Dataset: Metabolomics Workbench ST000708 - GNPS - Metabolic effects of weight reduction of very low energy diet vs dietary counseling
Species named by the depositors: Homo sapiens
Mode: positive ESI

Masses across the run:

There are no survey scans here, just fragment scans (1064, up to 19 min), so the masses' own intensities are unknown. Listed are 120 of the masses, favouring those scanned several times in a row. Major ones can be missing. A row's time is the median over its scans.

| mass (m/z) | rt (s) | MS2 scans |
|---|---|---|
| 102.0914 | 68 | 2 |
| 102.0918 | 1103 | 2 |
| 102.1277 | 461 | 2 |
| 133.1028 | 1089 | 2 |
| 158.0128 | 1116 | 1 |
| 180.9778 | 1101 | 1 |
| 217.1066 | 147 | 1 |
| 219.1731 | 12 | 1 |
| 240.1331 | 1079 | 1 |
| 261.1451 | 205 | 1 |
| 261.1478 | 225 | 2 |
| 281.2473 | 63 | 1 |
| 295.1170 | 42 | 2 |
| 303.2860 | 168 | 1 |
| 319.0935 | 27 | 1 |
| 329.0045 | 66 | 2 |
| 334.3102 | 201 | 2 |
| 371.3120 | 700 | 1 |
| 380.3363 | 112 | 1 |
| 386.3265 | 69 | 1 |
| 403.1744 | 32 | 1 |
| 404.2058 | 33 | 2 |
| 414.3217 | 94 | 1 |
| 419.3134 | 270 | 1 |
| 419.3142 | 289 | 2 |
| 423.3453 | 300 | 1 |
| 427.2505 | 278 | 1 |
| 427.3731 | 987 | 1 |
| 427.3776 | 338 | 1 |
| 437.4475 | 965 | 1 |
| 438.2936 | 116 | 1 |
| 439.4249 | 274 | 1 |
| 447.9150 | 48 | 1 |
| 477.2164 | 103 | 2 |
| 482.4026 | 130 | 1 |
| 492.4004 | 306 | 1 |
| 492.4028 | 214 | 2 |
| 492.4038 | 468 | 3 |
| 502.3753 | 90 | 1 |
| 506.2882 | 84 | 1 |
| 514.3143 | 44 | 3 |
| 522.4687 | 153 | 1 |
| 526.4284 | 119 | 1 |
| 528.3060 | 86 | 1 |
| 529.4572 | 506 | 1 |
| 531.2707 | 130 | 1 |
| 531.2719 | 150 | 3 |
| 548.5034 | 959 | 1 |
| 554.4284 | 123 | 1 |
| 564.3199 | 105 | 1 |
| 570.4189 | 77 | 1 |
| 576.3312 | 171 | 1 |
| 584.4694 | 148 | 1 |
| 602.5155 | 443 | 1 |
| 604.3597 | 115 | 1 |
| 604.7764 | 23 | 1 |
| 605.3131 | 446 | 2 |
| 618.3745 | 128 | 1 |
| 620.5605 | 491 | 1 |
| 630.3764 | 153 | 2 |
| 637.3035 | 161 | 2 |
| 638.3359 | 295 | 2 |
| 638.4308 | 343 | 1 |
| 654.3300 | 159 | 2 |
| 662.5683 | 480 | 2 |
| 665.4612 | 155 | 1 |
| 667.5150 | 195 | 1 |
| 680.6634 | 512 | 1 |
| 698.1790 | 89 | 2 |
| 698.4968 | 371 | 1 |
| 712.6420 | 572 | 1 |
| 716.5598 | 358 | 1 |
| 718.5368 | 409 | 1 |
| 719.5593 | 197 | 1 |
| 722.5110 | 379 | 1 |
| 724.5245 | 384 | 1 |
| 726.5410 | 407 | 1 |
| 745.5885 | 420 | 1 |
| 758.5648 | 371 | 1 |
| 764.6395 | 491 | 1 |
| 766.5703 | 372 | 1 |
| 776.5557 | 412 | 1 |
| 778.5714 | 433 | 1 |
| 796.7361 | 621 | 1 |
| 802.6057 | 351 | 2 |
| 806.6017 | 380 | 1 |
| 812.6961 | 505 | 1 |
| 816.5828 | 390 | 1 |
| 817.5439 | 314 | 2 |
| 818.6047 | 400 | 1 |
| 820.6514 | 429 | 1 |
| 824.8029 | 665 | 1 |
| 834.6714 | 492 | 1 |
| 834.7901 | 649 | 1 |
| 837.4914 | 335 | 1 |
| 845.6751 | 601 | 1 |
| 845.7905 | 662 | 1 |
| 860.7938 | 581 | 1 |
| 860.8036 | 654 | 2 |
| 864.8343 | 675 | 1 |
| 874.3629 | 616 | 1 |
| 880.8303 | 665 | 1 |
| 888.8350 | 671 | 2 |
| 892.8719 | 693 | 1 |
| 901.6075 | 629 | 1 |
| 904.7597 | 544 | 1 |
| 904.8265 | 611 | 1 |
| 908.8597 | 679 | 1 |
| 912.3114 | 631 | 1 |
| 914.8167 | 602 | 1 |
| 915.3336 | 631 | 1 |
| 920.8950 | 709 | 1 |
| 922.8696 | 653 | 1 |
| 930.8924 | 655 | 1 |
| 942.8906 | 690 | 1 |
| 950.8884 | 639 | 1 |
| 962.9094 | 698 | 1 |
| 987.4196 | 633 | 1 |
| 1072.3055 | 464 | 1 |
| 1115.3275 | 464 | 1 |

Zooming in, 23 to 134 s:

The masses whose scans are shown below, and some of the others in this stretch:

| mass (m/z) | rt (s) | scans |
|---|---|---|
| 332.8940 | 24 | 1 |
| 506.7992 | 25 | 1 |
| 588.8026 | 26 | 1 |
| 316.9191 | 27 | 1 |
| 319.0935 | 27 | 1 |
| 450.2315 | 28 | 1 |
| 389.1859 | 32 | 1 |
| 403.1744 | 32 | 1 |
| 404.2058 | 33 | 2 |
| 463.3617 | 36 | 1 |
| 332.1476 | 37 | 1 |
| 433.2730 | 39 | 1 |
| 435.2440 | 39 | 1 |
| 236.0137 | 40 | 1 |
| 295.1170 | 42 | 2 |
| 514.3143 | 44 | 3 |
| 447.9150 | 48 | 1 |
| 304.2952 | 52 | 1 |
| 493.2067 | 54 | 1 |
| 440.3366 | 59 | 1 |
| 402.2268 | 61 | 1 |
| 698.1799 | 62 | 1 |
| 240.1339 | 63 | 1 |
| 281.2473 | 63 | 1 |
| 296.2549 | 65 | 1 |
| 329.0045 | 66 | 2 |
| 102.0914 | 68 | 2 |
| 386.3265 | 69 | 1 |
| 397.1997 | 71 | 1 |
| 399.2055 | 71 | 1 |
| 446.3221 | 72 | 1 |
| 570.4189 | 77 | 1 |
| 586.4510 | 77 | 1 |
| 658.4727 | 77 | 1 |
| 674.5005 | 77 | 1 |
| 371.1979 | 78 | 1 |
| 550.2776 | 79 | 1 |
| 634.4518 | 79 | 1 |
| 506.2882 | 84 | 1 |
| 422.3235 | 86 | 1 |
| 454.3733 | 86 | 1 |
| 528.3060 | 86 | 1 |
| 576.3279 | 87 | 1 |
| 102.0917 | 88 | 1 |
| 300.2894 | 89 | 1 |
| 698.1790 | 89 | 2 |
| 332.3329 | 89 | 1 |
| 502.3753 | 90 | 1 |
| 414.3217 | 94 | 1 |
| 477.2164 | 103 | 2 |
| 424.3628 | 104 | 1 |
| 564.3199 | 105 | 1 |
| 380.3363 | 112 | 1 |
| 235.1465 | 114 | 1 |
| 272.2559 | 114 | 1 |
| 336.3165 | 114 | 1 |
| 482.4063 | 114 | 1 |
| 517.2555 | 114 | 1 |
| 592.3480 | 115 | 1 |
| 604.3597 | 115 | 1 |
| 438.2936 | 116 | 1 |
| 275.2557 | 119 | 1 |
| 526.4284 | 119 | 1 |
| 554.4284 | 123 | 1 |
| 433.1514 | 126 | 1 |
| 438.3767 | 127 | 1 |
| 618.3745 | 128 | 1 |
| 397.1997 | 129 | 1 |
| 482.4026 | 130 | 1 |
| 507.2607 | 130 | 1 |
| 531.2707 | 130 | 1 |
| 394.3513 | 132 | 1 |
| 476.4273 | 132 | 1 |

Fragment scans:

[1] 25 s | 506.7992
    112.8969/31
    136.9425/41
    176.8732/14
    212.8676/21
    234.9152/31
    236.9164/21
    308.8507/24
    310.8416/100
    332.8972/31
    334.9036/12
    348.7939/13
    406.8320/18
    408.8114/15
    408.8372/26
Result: Likely inorganic or metal-containing ion. (p = 0.80)

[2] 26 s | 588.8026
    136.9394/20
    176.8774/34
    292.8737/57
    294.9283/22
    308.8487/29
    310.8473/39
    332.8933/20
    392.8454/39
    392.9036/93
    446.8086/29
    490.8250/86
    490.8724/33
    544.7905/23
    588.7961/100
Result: Likely inorganic or metal-containing ion. (p = 0.80)

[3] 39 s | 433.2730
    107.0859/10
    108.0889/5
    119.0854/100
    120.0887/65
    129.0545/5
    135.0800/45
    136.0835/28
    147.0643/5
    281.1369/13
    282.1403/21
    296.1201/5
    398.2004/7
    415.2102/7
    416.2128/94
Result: By mass alone: 119.0854 C9H11+, 107.0859 C8H11+. No confident formula. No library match.

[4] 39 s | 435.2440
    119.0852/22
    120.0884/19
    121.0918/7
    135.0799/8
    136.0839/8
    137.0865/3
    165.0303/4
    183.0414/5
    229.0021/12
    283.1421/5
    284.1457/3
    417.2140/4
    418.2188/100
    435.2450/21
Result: Neutral losses: NH3 to 418.2188. By mass alone: 119.0852 C9H11+. Tentative formulas, best first: C21H36N2NaO6+ 0.25. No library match.

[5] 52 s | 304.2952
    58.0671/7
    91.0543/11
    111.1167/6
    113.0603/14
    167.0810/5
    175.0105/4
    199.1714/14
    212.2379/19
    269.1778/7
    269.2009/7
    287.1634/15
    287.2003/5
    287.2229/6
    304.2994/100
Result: By mass alone: 111.1167 C8H15+, 91.0543 C7H7+. Possible markers: 91.0543 (benzyl or tropylium). No confident formula. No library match.

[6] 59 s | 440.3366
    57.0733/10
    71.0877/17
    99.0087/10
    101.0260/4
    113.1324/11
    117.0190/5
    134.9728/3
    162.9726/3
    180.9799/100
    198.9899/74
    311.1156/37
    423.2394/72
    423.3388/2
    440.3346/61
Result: By mass alone: 113.1324 C8H17+, 99.0087 C4H3O3+. No confident formula. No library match.

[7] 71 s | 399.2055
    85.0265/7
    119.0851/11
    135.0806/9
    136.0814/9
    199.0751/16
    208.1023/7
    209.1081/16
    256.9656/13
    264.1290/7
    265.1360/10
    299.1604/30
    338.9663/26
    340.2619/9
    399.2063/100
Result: By mass alone: 119.0851 C9H11+. No confident formula. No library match.

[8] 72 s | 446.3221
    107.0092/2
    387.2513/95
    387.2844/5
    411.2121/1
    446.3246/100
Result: Probably CAR 18:2, C25H45NO4, as [M+Na]+. (p = 0.78).
Assigned peaks: m/z 387.2513 C22H36NaO4+ loss of C3H9N; m/z 387.2844 C23H40NaO3+ loss of C2H5NO; m/z 446.3246 precursor

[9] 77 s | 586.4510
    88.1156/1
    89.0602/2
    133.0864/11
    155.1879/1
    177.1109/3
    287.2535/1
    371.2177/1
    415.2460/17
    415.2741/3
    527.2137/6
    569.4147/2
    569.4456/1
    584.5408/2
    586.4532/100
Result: Tentative composition C29H64NO10+. The call may need more than this one scan.

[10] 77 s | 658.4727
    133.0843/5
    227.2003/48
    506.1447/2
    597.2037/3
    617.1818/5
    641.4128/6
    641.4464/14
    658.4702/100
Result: Likely CCCCCCCCCCCC(=O)OCCOCCOCCOCCOCCOCCOCCOCCOCCOCCO or a close isomer (C32H64O12, [M+NH4]+). (p = 0.72). Likely class: Fatty Acyls.
Assigned peaks: m/z 227.2003 C14H27O2+; m/z 641.4464 C32H65O12+ loss of NH3; m/z 658.4702 precursor

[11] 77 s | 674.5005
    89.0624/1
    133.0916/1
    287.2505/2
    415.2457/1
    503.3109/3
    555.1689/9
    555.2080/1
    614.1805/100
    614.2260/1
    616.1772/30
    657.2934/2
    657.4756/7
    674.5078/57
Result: Tentative composition C33H72NO12+. Some main peaks are unassigned, so the spectrum may be mixed.

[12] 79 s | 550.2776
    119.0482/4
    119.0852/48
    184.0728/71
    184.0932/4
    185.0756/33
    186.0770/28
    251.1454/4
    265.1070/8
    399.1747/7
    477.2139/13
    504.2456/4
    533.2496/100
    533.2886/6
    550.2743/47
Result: Neutral losses: NH3 to 533.2496. By mass alone: 119.0852 C9H11+. Tentative formulas, best first: C24H44N3O9S+ 0.24. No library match.

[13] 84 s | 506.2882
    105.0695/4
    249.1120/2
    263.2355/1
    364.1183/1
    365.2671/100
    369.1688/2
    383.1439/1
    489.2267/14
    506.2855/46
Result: Tentative composition C24H45NO8P+. (p = 0.69). Likely class: Glycerophospholipids.
Assigned peaks: m/z 105.0695 C8H9+; m/z 365.2671 C22H37O4+; m/z 506.2855 precursor

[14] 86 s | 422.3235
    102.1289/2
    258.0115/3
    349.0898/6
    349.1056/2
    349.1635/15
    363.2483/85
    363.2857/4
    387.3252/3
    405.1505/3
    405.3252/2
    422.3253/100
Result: Tentative composition C23H45NNaO4+. (p = 0.90). Likely class: Fatty Acyls. A better scan would help confirm this.
Assigned peaks: m/z 363.2483 C20H36NaO4+ loss of C3H9N; m/z 363.2857 C21H40NaO3+ loss of C2H5NO; m/z 422.3253 precursor

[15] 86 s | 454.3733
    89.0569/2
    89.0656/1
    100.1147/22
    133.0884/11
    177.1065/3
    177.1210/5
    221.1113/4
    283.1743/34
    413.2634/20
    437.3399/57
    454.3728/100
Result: Tentative composition C23H52NO7+.

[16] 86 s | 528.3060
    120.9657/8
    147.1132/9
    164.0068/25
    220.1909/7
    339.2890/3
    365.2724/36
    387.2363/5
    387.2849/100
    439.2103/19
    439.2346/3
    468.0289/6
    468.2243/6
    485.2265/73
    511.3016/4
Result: Tentative composition C27H47NO7P+.

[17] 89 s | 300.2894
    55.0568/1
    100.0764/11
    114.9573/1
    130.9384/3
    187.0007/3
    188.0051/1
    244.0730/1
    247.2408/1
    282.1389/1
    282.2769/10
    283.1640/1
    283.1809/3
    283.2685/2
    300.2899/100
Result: A weak lead: SPB 18:1;O2, C18H37NO2, [M+H]+. (p = 0.56).
Assigned peaks: m/z 100.0764 C5H10NO+; m/z 247.2408 C18H31+ loss of 2 H2O + NH3; m/z 282.2769 C18H36NO+ loss of H2O; m/z 300.2899 precursor

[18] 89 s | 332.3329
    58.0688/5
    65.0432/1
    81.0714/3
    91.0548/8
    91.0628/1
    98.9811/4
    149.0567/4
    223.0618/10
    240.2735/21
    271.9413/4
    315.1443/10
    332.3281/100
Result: Tentative composition C23H42N+. A better scan would help confirm this.

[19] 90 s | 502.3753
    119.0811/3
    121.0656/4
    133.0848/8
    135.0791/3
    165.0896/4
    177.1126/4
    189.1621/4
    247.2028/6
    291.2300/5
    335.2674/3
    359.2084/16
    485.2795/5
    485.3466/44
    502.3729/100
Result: Likely formula C27H48O7 ([M+NH4]+, ion C27H52NO7+). (p = 0.80).
Candidates for C27H48O7 [M+NH4]+, with the chance of each: CCCCCCC(C)(C)c1ccc(OCCOCCOCCOCCOCCOCCO)cc1: 0.50; not listed: 0.50
Assigned peaks: m/z 121.0656 C8H9O+; m/z 135.0791 C9H11O+; m/z 165.0896 C10H13O2+; m/z 359.2084 C18H31O7+; m/z 485.3466 C27H49O7+ loss of NH3; m/z 502.3729 precursor

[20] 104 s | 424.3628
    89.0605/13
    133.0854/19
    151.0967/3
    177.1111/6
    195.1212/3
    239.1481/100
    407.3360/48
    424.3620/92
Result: Likely Laureth-5, CCCCCCCCCCCCOCCOCCOCCOCCOCCO or a close isomer (C22H46O6, [M+NH4]+). (p = 0.78). Likely class: Organooxygen compounds.
Assigned peaks: m/z 239.1481 C10H23O6+; m/z 407.3360 C22H47O6+ loss of NH3; m/z 424.3620 precursor

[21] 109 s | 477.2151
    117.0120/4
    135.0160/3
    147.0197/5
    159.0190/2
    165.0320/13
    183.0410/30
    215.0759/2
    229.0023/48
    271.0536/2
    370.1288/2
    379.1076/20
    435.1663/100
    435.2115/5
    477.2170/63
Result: Tentative composition C22H39O7P2+. (p = 0.74).
Assigned peaks: m/z 147.0197 C5H8O3P+; m/z 165.0320 C5H10O4P+; m/z 229.0023 C5H11O6P2+; m/z 379.1076 C15H25O7P2+ loss of C7H14; m/z 435.1663 C19H33O7P2+ loss of C3H6; m/z 477.2170 precursor

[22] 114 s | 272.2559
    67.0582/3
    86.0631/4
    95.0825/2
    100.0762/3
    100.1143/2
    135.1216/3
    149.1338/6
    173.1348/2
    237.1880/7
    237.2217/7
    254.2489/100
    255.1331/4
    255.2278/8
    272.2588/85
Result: Tentative formulas, best first: C16H34NO2+ 0.78. Top candidate: [M+H]+ of C16H33NO2. Under C16H34NO2+: assigned product ions: 254.2489 C16H32NO+, 237.2217 C16H29O+. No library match.

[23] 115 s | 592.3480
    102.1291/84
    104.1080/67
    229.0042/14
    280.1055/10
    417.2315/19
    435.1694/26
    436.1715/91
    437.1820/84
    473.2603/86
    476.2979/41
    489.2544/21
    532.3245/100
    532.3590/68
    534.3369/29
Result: By mass alone: 104.1080 C5H14NO+. Possible markers: 104.1080 (choline). No confident formula. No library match.

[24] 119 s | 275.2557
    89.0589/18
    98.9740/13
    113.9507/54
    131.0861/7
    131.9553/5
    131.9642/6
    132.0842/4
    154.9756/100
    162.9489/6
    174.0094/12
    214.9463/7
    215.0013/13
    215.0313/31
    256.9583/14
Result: By mass alone: 89.0589 C4H9O2+. Possible markers: 89.0589 (polyethylene glycol unit). No confident formula. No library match.

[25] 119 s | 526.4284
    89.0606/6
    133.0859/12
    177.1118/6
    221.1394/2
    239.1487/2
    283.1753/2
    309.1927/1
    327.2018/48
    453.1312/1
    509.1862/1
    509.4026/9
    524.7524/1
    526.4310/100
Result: Likely formula C27H56O8 ([M+NH4]+, ion C27H60NO8+). (p = 0.92). Likely class: Organooxygen compounds.
Assigned peaks: m/z 283.1753 C12H27O7+; m/z 327.2018 C14H31O8+; m/z 509.4026 C27H57O8+ loss of NH3; m/z 526.4310 precursor

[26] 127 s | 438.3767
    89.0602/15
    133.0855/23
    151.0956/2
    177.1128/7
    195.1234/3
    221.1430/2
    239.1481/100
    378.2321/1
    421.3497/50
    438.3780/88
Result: Likely formula C23H48O6 ([M+NH4]+, ion C23H52NO6+). (p = 0.98). Likely class: Organooxygen compounds.
Candidates for C23H48O6 [M+NH4]+, with the chance of each: 2-[2-[2-[2-(2-tridecoxyethoxy)ethoxy]ethoxy]ethoxy]ethanol, CCCCCCCCCCCCCOCCOCCOCCOCCOCCO: 0.20; CCCCCCCCCCCC(C)OCCOCCOCCOCCOCCO (in silico): 0.08; CC(C)CC(C)CCCC(C)CCOCCOCCOCCOCCOCCO: 0.03; not listed: 0.69
Assigned peaks: m/z 239.1481 C10H23O6+; m/z 421.3497 C23H49O6+ loss of NH3; m/z 438.3780 precursor

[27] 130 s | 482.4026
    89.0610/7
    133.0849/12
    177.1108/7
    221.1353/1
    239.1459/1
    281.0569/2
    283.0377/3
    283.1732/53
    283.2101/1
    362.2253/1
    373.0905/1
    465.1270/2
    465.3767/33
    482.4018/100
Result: Likely formula C25H52O7 ([M+NH4]+, ion C25H56NO7+). (p = 0.93). Likely class: Organooxygen compounds.
Candidates for C25H52O7 [M+NH4]+, with the chance of each: CCCCCCCCCCCCCOCCOCCOCCOCCOCCOCCO: 0.22; CCCCCCCCCCCC(C)OCCOCCOCCOCCOCCOCCO (in silico): 0.10; not listed: 0.68
Assigned peaks: m/z 283.1732 C12H27O7+; m/z 465.3767 C25H53O7+ loss of NH3; m/z 482.4018 precursor

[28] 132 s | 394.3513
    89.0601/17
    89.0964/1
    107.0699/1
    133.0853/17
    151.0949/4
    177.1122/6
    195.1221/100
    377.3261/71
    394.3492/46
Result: Likely formula C21H44O5 ([M+NH4]+, ion C21H48NO5+). (p = 0.95). Likely class: Organooxygen compounds.
Candidates for C21H44O5 [M+NH4]+, with the chance of each: 2-[2-[2-(2-tridecoxyethoxy)ethoxy]ethoxy]ethanol, CCCCCCCCCCCCCOCCOCCOCCOCCO: 0.26; 2-[2-[2-[2-(11-methyldodecoxy)ethoxy]ethoxy]ethoxy]ethanol, CC(C)CCCCCCCCCCOCCOCCOCCOCCO: 0.03; not listed: 0.71
Assigned peaks: m/z 195.1221 C8H19O5+; m/z 377.3261 C21H45O5+ loss of NH3; m/z 394.3492 precursor

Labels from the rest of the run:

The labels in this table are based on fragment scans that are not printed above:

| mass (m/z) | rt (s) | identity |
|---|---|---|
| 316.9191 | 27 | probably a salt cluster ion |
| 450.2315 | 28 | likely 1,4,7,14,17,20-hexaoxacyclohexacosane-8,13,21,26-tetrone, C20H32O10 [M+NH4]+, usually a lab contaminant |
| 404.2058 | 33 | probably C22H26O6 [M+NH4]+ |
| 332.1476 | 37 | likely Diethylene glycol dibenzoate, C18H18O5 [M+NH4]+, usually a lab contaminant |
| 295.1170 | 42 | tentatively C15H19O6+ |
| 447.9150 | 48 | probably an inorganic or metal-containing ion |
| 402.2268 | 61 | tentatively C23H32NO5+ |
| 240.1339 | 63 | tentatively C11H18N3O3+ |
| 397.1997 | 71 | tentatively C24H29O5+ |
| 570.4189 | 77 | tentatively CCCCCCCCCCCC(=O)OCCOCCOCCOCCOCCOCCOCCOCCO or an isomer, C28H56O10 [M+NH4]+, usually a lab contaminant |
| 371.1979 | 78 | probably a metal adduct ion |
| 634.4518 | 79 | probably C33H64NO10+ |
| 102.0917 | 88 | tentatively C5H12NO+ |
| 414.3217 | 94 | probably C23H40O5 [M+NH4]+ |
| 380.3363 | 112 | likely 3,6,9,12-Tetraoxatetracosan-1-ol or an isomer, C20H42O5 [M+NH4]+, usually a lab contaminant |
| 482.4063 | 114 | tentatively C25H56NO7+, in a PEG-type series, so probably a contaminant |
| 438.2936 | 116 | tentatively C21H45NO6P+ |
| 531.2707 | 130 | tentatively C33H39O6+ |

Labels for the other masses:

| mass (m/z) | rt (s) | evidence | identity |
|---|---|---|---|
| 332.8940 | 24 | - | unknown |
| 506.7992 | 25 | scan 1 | probably an inorganic or metal-containing ion |
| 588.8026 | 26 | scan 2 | probably an inorganic or metal-containing ion |
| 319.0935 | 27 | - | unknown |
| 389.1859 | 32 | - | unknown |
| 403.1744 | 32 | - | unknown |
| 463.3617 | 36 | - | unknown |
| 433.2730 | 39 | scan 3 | unknown |
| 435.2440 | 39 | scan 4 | unknown |
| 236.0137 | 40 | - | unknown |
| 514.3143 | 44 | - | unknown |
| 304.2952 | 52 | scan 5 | unknown |
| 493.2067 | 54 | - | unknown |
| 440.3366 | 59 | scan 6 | unknown |
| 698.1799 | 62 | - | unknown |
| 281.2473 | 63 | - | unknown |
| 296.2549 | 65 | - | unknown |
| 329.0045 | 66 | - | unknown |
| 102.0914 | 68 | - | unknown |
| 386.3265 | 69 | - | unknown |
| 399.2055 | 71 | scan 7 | unknown |
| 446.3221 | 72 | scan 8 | likely CAR 18:2, C25H45NO4 [M+Na]+ |
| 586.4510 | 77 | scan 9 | tentatively C29H64NO10+ |
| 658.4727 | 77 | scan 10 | likely CCCCCCCCCCCC(=O)OCCOCCOCCOCCOCCOCCOCCOCCOCCOCCO or an isomer, C32H64O12 [M+NH4]+, usually a lab contaminant |
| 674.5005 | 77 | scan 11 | tentatively C33H72NO12+ (the spectrum may be mixed) |
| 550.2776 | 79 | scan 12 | unknown |
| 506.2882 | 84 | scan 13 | tentatively C24H45NO8P+ |
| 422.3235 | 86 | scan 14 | tentatively C23H45NNaO4+ |
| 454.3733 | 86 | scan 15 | tentatively C23H52NO7+ |
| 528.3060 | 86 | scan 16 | tentatively C27H47NO7P+ |
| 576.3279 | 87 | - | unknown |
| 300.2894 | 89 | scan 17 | tentatively SPB 18:1;O2, C18H37NO2 [M+H]+ |
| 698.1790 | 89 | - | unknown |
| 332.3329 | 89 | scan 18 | tentatively C23H42N+ |
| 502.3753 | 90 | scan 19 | probably C27H48O7 [M+NH4]+ |
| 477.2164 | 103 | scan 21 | tentatively C22H39O7P2+ |
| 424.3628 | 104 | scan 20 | likely Laureth-5 or an isomer, C22H46O6 [M+NH4]+, usually a lab contaminant |
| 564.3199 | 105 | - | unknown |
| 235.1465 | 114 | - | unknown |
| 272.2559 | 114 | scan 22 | unknown |
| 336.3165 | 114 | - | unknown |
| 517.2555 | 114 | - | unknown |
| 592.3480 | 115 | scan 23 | unknown |
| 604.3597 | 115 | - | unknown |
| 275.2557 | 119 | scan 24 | unknown |
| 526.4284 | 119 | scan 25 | probably C27H56O8 [M+NH4]+, in a PEG-type series, so probably a contaminant |
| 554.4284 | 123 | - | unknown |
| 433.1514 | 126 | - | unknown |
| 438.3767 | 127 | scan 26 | probably C23H48O6 [M+NH4]+, in a PEG-type series, so probably a contaminant |
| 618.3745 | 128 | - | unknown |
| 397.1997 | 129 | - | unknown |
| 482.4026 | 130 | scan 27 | probably C25H52O7 [M+NH4]+, in a PEG-type series, so probably a contaminant |
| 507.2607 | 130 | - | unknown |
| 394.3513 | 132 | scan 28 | probably C21H44O5 [M+NH4]+, in a PEG-type series, so probably a contaminant |
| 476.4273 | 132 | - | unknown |